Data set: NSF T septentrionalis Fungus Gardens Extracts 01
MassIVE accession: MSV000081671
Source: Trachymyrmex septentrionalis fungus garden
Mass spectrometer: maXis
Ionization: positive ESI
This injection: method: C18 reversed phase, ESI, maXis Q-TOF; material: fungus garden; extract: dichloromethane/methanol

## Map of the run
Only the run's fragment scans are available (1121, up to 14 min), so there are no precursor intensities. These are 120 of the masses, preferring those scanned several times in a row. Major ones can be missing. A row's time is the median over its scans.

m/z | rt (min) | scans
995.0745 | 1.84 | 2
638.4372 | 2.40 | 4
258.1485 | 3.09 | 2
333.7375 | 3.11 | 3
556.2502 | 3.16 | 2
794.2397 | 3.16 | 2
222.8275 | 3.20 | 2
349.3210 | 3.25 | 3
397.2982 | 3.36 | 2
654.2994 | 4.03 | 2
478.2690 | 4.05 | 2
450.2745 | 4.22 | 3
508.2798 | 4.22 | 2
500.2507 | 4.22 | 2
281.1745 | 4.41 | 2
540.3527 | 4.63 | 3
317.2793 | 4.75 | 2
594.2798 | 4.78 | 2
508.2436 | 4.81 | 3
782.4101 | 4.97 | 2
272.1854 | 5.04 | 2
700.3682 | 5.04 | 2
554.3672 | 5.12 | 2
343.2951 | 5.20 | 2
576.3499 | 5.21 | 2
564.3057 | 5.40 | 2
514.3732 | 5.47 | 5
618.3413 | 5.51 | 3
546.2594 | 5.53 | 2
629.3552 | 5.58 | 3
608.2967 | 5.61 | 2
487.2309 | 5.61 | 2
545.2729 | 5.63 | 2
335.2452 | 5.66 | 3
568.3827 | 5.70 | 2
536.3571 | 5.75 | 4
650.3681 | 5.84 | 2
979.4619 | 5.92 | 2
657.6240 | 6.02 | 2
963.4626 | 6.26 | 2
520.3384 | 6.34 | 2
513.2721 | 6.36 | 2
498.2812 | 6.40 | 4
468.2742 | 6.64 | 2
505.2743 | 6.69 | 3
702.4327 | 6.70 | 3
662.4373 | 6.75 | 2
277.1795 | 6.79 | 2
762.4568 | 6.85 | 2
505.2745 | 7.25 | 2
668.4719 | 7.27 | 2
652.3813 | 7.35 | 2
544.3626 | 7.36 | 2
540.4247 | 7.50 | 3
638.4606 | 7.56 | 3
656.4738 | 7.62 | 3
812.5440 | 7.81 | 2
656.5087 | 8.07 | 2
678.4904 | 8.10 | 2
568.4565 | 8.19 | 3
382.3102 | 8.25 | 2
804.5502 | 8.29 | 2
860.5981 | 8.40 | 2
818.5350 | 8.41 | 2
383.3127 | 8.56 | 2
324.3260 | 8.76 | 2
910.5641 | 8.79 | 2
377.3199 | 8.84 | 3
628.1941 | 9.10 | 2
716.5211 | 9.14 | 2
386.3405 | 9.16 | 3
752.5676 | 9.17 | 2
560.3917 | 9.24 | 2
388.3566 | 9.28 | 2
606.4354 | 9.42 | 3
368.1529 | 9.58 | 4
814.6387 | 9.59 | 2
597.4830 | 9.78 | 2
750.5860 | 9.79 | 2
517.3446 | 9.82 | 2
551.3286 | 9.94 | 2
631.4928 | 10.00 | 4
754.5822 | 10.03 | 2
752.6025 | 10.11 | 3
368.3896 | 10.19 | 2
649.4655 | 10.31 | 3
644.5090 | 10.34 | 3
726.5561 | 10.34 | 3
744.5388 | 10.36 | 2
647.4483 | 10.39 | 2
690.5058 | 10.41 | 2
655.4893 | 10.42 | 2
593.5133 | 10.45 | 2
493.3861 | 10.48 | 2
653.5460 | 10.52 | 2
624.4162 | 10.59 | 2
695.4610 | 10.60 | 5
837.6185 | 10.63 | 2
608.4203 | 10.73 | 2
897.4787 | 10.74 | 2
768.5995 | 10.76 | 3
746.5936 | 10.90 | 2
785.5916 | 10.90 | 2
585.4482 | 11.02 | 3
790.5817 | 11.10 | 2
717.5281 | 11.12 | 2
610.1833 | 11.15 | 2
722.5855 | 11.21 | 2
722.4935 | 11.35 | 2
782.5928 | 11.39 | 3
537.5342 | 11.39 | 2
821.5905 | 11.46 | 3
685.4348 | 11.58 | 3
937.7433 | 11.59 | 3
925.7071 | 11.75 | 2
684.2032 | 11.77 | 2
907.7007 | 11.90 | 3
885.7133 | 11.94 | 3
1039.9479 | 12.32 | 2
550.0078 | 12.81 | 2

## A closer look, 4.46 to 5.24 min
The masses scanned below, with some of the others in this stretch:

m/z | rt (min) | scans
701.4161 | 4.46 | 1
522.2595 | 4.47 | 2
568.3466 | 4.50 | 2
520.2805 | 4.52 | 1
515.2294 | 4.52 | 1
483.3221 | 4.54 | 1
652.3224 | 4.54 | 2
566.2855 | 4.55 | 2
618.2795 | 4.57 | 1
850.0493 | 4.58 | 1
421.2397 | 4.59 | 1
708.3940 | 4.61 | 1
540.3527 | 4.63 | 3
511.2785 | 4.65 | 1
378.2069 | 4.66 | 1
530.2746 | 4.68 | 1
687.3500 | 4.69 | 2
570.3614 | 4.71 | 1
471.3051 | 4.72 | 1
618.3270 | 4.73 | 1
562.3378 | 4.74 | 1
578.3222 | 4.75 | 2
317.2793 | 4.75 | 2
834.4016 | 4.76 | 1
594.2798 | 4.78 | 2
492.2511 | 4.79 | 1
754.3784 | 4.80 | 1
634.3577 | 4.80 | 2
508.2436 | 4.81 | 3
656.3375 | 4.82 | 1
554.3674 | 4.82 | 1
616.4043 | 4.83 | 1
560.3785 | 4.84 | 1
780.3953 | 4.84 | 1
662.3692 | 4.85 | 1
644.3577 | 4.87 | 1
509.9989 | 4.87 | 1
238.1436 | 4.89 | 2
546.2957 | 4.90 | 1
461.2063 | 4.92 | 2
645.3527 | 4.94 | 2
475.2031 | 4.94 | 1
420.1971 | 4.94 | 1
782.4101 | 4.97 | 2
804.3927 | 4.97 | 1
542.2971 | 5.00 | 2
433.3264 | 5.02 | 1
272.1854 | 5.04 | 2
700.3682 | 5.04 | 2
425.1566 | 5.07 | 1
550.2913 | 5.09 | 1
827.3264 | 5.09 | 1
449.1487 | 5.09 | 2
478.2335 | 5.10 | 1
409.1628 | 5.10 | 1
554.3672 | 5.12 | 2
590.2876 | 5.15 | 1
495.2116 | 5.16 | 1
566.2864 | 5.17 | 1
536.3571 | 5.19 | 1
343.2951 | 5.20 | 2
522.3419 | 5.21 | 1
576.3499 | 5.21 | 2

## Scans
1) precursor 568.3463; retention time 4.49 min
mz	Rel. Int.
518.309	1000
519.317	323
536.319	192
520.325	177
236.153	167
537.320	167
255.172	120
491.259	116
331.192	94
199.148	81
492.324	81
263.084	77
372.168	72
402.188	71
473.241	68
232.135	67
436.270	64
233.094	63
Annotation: Best ion formula, uncertain: C30H50NO9+.
Annotated peaks:
536.319 = C29H46NO8+ (CH4O lost)
520.325 = C29H46NO7+ (CH4O2 lost)
519.317 = C29H45NO7+•
518.309 = C29H44NO7+
436.270 = C24H38NO6+
331.192 = C20H27O4+
199.148 = C15H19+

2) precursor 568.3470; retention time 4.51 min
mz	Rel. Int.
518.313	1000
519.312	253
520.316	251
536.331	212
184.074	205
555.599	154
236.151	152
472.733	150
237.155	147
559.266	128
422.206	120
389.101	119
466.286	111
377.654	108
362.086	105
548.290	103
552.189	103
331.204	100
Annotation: Best ion formula, uncertain: C30H50NO9+. Some main peaks are unassigned, so the spectrum may be mixed.

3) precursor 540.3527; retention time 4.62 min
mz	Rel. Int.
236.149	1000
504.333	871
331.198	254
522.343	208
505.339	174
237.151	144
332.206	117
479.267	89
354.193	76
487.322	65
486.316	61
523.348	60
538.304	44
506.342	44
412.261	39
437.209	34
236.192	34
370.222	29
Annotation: Best ion formula, uncertain: C29H50NO8+.
Annotated peaks:
522.343 = C29H48NO7+ (H2O lost)
504.333 = C29H46NO6+ (2 H2O lost)
332.206 = C16H30NO6+
236.149 = C10H22NO5+

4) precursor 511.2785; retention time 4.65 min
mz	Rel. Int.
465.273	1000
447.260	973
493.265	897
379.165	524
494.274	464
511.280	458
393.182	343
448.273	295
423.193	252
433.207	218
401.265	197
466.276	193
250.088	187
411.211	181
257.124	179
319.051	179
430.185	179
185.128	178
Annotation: Best ion formula, uncertain: C29H39N2O6+.
Candidates for C29H38N2O6 [M+H]+, with the chance of each:
Maltophilin, CCC1CC2CC3C4CC=CC(=O)NCCC(O)C5NC(=O)C(=C(O)C=CC4CC(=O)C3C2C1C)C5=O, p=20%
Not named, CCC1CC2CC3C=CC=CC(=O)NCCCC4NC(=O)C(=C(O)C=CC(O)C5OC5C3C2C1C)C4=O, p=4%
not listed, p=76%
Annotated peaks:
511.280 = C29H39N2O6+ precursor
465.273 = C28H37N2O4+ (CH2O2 lost)
448.273 = C28H36N2O3+•
447.260 = C25H37NO6+•
393.182 = C23H25N2O4+
379.165 = C22H23N2O4+
185.128 = C9H17N2O2+

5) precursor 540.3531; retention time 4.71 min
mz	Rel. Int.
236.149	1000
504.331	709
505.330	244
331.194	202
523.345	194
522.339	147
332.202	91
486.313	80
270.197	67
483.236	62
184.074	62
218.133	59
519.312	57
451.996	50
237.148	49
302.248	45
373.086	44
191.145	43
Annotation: Best ion formula, uncertain: C29H50NO8+. A better scan would help confirm this.
Annotated peaks:
504.331 = C29H46NO6+ (2 H2O lost)
302.248 = C20H32NO+
237.148 = C14H21O3+
236.149 = C10H22NO5+

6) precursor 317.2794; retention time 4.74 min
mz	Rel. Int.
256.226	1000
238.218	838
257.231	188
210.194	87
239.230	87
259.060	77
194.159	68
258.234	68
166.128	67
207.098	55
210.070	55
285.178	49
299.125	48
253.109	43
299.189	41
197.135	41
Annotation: Best ion formula, uncertain: C17H37N2O3+.

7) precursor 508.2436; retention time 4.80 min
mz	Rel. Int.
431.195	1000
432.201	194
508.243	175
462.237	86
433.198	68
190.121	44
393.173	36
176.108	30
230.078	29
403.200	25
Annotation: Best ion formula, uncertain: C28H34N3O6+.
Annotated peaks:
508.243 = C28H34N3O6+ precursor
462.237 = C27H32N3O4+ (CH2O2 lost)
431.195 = C26H27N2O4+ (C2H7NO2 lost)

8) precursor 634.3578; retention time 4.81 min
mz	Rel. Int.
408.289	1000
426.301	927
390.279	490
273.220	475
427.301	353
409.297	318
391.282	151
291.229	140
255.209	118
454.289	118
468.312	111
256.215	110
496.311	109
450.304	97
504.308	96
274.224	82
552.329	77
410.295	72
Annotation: Best ion formula, uncertain: C34H52NO10+.
Annotated peaks:
496.311 = C23H46NO10+
468.312 = C29H42NO4+
450.304 = C22H44NO8+
427.301 = C31H39O+
426.301 = C27H40NO3+
409.297 = C27H39NO2+•
408.289 = C27H38NO2+
390.279 = C27H36NO+
273.220 = C19H29O+
255.209 = C19H27+

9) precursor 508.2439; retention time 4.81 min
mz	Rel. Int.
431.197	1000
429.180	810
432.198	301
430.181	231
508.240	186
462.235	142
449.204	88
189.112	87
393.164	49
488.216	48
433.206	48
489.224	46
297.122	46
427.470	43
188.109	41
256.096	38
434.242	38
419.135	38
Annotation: Best ion formula, uncertain: C28H34N3O6+.
Annotated peaks:
508.240 = C28H34N3O6+ precursor
431.197 = C26H27N2O4+ (C2H7NO2 lost)
429.180 = C26H25N2O4+
297.122 = C17H17N2O3+
189.112 = C9H17O4+

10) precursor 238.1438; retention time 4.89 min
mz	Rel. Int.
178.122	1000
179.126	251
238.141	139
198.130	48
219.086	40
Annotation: C13H20NO3+; most likely C13H19NO3 as [M+H]+. No structure assigned.
Annotated peaks:
178.122 = C11H16NO+ (C2H4O2 lost)

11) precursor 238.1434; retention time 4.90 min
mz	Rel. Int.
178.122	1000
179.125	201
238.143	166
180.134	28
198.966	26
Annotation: Best ion formula, uncertain: C13H20NO3+.
Annotated peaks:
238.143 = C13H20NO3+ precursor
178.122 = C11H16NO+ (C2H4O2 lost)

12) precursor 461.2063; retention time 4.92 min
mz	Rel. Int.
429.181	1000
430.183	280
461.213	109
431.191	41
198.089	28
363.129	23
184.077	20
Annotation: Best ion formula, uncertain: C27H29N2O5+. Another ion of the same compound would help confirm this.
Annotated peaks:
429.181 = C26H25N2O4+ (CH4O lost)

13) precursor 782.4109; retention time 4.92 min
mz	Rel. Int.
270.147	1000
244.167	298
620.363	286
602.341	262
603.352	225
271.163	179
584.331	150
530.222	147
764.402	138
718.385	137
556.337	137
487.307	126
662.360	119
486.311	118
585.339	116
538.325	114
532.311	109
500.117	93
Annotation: Best ion formula, uncertain: C43H60NO12+.
Annotated peaks:
764.402 = C43H58NO11+ (H2O lost)
603.352 = C34H51O9+
602.341 = C41H46O4+•
585.339 = C34H49O8+
584.331 = C34H48O8+•
556.337 = C33H48O7+•
532.311 = C26H46NO10+
530.222 = C24H36NO12+
500.117 = C24H22NO11+
486.311 = C33H42O3+•
270.147 = C14H22O5+•

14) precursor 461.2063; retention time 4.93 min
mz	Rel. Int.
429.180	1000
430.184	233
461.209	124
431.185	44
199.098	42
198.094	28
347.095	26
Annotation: Best ion formula, uncertain: C27H29N2O5+. Another ion of the same compound would help confirm this.
Annotated peaks:
461.209 = C27H29N2O5+ precursor
429.180 = C26H25N2O4+ (CH4O lost)

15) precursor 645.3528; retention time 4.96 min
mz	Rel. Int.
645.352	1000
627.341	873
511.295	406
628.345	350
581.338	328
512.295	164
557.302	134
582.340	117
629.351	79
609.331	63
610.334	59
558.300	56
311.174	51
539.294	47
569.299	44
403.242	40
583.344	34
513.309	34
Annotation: Mass differences fit H2O to 627.341, CH2O2 + H2O to 581.338.

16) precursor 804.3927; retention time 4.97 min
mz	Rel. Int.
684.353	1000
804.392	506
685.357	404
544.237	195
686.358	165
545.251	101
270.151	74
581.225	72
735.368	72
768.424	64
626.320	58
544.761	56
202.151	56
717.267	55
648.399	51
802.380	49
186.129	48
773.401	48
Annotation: Best ion formula, uncertain: C43H59NNaO12+. Another ion of the same compound would help confirm this.
Annotated peaks:
804.392 = C43H59NNaO12+ precursor
735.368 = C40H56NaO11+ (C3H3NO lost)

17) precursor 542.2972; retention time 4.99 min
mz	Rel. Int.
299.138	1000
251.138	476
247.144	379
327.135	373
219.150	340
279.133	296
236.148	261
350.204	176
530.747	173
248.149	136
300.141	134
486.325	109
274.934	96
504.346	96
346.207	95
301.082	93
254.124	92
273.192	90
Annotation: Best ion formula, uncertain: C28H40N5O6+.
Annotated peaks:
350.204 = C13H28N5O6+
346.207 = C14H28N5O5+
327.135 = C18H19N2O4+
301.082 = C15H13N2O5+
299.138 = C17H19N2O3+
279.133 = C14H19N2O4+
273.192 = C12H25N4O3+
254.124 = C10H16N5O3+
251.138 = C13H19N2O3+
247.144 = C14H19N2O2+
219.150 = C13H19N2O+

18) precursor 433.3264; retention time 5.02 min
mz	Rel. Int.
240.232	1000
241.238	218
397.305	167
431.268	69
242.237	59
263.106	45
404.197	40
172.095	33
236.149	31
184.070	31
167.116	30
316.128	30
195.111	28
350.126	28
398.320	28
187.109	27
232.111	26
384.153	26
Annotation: Mass differences fit 2 H2O to 397.305. Ranked ion formulas (unconfirmed): C22H45N2O6+ 0.13.

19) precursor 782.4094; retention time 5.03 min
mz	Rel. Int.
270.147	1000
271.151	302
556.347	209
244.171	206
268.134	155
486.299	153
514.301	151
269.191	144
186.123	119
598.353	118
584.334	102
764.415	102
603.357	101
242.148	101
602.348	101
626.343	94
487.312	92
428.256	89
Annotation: Best ion formula, uncertain: C43H60NO12+.
Annotated peaks:
603.357 = C37H49NO6+•
602.348 = C37H48NO6+
598.353 = C38H48NO5+
556.347 = C29H50NO9+
514.301 = C26H44NO9+
487.312 = C22H47O11+
486.299 = C32H40NO3+
270.147 = C17H20NO2+
269.191 = C19H25O+

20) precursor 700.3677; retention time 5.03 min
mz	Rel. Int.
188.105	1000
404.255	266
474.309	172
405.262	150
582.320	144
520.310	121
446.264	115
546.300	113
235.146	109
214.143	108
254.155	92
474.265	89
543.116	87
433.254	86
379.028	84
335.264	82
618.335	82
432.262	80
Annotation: No confident match or formula.

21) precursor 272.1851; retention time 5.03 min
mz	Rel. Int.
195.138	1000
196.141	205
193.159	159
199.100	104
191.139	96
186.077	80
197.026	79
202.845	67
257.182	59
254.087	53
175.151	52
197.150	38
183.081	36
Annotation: Best ion formula, uncertain: C14H26NO4+. A better scan would help confirm this.
Annotated peaks:
195.138 = C12H19O2+ (C2H7NO2 lost)
193.159 = C13H21O+ (CH5NO3 lost)
186.077 = C8H12NO4+ (C6H14 lost)

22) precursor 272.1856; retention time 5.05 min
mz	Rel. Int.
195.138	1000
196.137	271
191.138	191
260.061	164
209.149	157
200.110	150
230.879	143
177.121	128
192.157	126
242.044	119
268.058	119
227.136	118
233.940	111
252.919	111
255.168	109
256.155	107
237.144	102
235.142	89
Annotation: Best ion formula, uncertain: C14H26NO4+. Some main peaks are unassigned, so the spectrum may be mixed.

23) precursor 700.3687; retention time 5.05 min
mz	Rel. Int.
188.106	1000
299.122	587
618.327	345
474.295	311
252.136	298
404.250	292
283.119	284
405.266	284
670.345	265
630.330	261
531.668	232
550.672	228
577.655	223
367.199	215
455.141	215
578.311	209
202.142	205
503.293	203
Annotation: Unassigned.

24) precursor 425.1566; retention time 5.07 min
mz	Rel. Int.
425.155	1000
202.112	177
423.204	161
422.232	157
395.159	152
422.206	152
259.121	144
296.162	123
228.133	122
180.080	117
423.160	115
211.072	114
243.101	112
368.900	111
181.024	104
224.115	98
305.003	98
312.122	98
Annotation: Best ion formula, uncertain: C22H26NaO7+. A better scan would help confirm this.

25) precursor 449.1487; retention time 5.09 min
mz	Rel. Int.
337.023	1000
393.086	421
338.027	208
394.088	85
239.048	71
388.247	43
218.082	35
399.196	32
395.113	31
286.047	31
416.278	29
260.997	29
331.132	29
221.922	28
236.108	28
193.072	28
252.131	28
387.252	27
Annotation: Mass differences fit C4H8 to 393.086. Ranked ion formulas (unconfirmed): C20H25N4O6S+ 0.20.

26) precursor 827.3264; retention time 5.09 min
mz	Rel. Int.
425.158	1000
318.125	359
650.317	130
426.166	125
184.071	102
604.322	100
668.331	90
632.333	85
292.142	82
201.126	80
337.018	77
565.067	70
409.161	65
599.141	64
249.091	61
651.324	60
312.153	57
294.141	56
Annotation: Best ion formula, uncertain: C44H52NaO14+. A better scan would help confirm this.
Annotated peaks:
599.141 = C29H27O14+
409.161 = C22H26NaO6+
318.125 = C21H18O3+•
249.091 = C17H13O2+

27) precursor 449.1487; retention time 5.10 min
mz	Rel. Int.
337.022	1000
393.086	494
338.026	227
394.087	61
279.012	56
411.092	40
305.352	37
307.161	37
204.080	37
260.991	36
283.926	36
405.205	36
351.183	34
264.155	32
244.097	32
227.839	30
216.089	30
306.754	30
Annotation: Mass differences fit C4H8 to 393.086. Ranked ion formulas (unconfirmed): C20H25N4O6S+ 0.16.

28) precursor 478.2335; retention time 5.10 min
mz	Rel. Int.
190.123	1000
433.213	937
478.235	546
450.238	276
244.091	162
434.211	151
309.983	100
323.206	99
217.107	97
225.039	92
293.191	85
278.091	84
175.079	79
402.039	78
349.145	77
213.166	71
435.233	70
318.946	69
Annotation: Best ion formula, uncertain: C27H32N3O5+.
Annotated peaks:
478.235 = C27H32N3O5+ precursor
450.238 = C26H32N3O4+ (CO lost)
433.213 = C26H29N2O4+ (CH3NO lost)
293.191 = C21H25O+
278.091 = C16H12N3O2+
217.107 = C10H17O5+
190.123 = C12H16NO+

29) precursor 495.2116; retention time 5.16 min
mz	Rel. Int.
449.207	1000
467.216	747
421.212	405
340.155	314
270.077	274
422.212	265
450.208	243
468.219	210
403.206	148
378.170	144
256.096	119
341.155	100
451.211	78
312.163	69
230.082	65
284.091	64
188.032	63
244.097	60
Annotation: The ion is C27H31N2O7+.
Annotated peaks:
467.216 = C26H31N2O6+ (CO lost)
449.207 = C26H29N2O5+ (CH2O2 lost)
421.212 = C25H29N2O4+ (C2H2O3 lost)
378.170 = C23H24NO4+
340.155 = C20H22NO4+
284.091 = C16H14NO4+
270.077 = C15H12NO4+
256.096 = C15H14NO3+
244.097 = C14H14NO3+
230.082 = C13H12NO3+

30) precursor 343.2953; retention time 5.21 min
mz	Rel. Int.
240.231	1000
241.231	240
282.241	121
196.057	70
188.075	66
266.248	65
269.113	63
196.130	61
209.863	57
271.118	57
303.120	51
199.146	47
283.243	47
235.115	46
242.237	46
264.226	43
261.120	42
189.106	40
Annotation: The ion is C19H39N2O3+.
Annotated peaks:
266.248 = C17H32NO+ (C2H7NO2 lost)
240.231 = C15H30NO+

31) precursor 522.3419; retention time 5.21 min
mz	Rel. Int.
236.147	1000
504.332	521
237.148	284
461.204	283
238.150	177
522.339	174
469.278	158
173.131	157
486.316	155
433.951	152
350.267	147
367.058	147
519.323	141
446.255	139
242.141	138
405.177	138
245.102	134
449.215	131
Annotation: Best ion formula, uncertain: C29H48NO7+.

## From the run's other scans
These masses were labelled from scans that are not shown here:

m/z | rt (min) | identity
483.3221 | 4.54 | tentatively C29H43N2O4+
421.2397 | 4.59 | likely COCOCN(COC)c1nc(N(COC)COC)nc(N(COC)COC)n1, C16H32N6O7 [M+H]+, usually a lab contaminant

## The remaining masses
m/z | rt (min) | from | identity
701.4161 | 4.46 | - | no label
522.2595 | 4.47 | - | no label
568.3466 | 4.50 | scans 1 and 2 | tentatively C30H50NO9+
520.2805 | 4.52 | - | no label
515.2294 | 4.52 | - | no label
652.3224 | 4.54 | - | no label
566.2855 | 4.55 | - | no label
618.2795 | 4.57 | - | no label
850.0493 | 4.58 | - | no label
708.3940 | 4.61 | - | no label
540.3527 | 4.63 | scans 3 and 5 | tentatively C29H50NO8+
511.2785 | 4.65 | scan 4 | tentatively C29H39N2O6+
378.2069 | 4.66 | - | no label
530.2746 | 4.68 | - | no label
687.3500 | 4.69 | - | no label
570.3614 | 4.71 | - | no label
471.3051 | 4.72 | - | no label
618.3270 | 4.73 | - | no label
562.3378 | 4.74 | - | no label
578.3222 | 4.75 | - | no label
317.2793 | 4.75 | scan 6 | tentatively C17H37N2O3+
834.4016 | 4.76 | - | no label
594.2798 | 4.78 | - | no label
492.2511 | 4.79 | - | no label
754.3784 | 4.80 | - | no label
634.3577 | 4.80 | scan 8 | tentatively C34H52NO10+
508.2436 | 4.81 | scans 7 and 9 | tentatively C28H34N3O6+
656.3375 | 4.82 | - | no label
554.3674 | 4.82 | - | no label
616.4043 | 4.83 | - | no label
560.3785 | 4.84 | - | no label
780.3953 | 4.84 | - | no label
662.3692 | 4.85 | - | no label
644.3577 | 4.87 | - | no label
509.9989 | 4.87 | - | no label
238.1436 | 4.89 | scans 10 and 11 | probably C13H19NO3 [M+H]+
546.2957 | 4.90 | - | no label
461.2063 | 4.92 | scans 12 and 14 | tentatively C27H29N2O5+
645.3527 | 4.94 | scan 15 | no label
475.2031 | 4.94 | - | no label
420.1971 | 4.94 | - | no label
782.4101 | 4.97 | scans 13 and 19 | tentatively C43H60NO12+
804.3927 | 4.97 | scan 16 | tentatively C43H59NNaO12+
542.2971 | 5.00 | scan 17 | tentatively C28H40N5O6+
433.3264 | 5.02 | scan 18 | no label
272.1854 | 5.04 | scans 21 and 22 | tentatively C14H26NO4+
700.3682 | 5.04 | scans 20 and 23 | no label
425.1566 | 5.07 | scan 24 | tentatively C22H26NaO7+
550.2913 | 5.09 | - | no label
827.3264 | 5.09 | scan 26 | tentatively C44H52NaO14+
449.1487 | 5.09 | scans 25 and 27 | no label
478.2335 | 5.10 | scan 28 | tentatively C27H32N3O5+
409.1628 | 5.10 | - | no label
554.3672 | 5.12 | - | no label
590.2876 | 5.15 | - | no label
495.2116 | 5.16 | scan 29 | C27H31N2O7+
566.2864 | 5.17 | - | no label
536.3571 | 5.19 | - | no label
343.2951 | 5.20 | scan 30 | C19H39N2O3+
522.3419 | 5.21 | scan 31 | tentatively C29H48NO7+
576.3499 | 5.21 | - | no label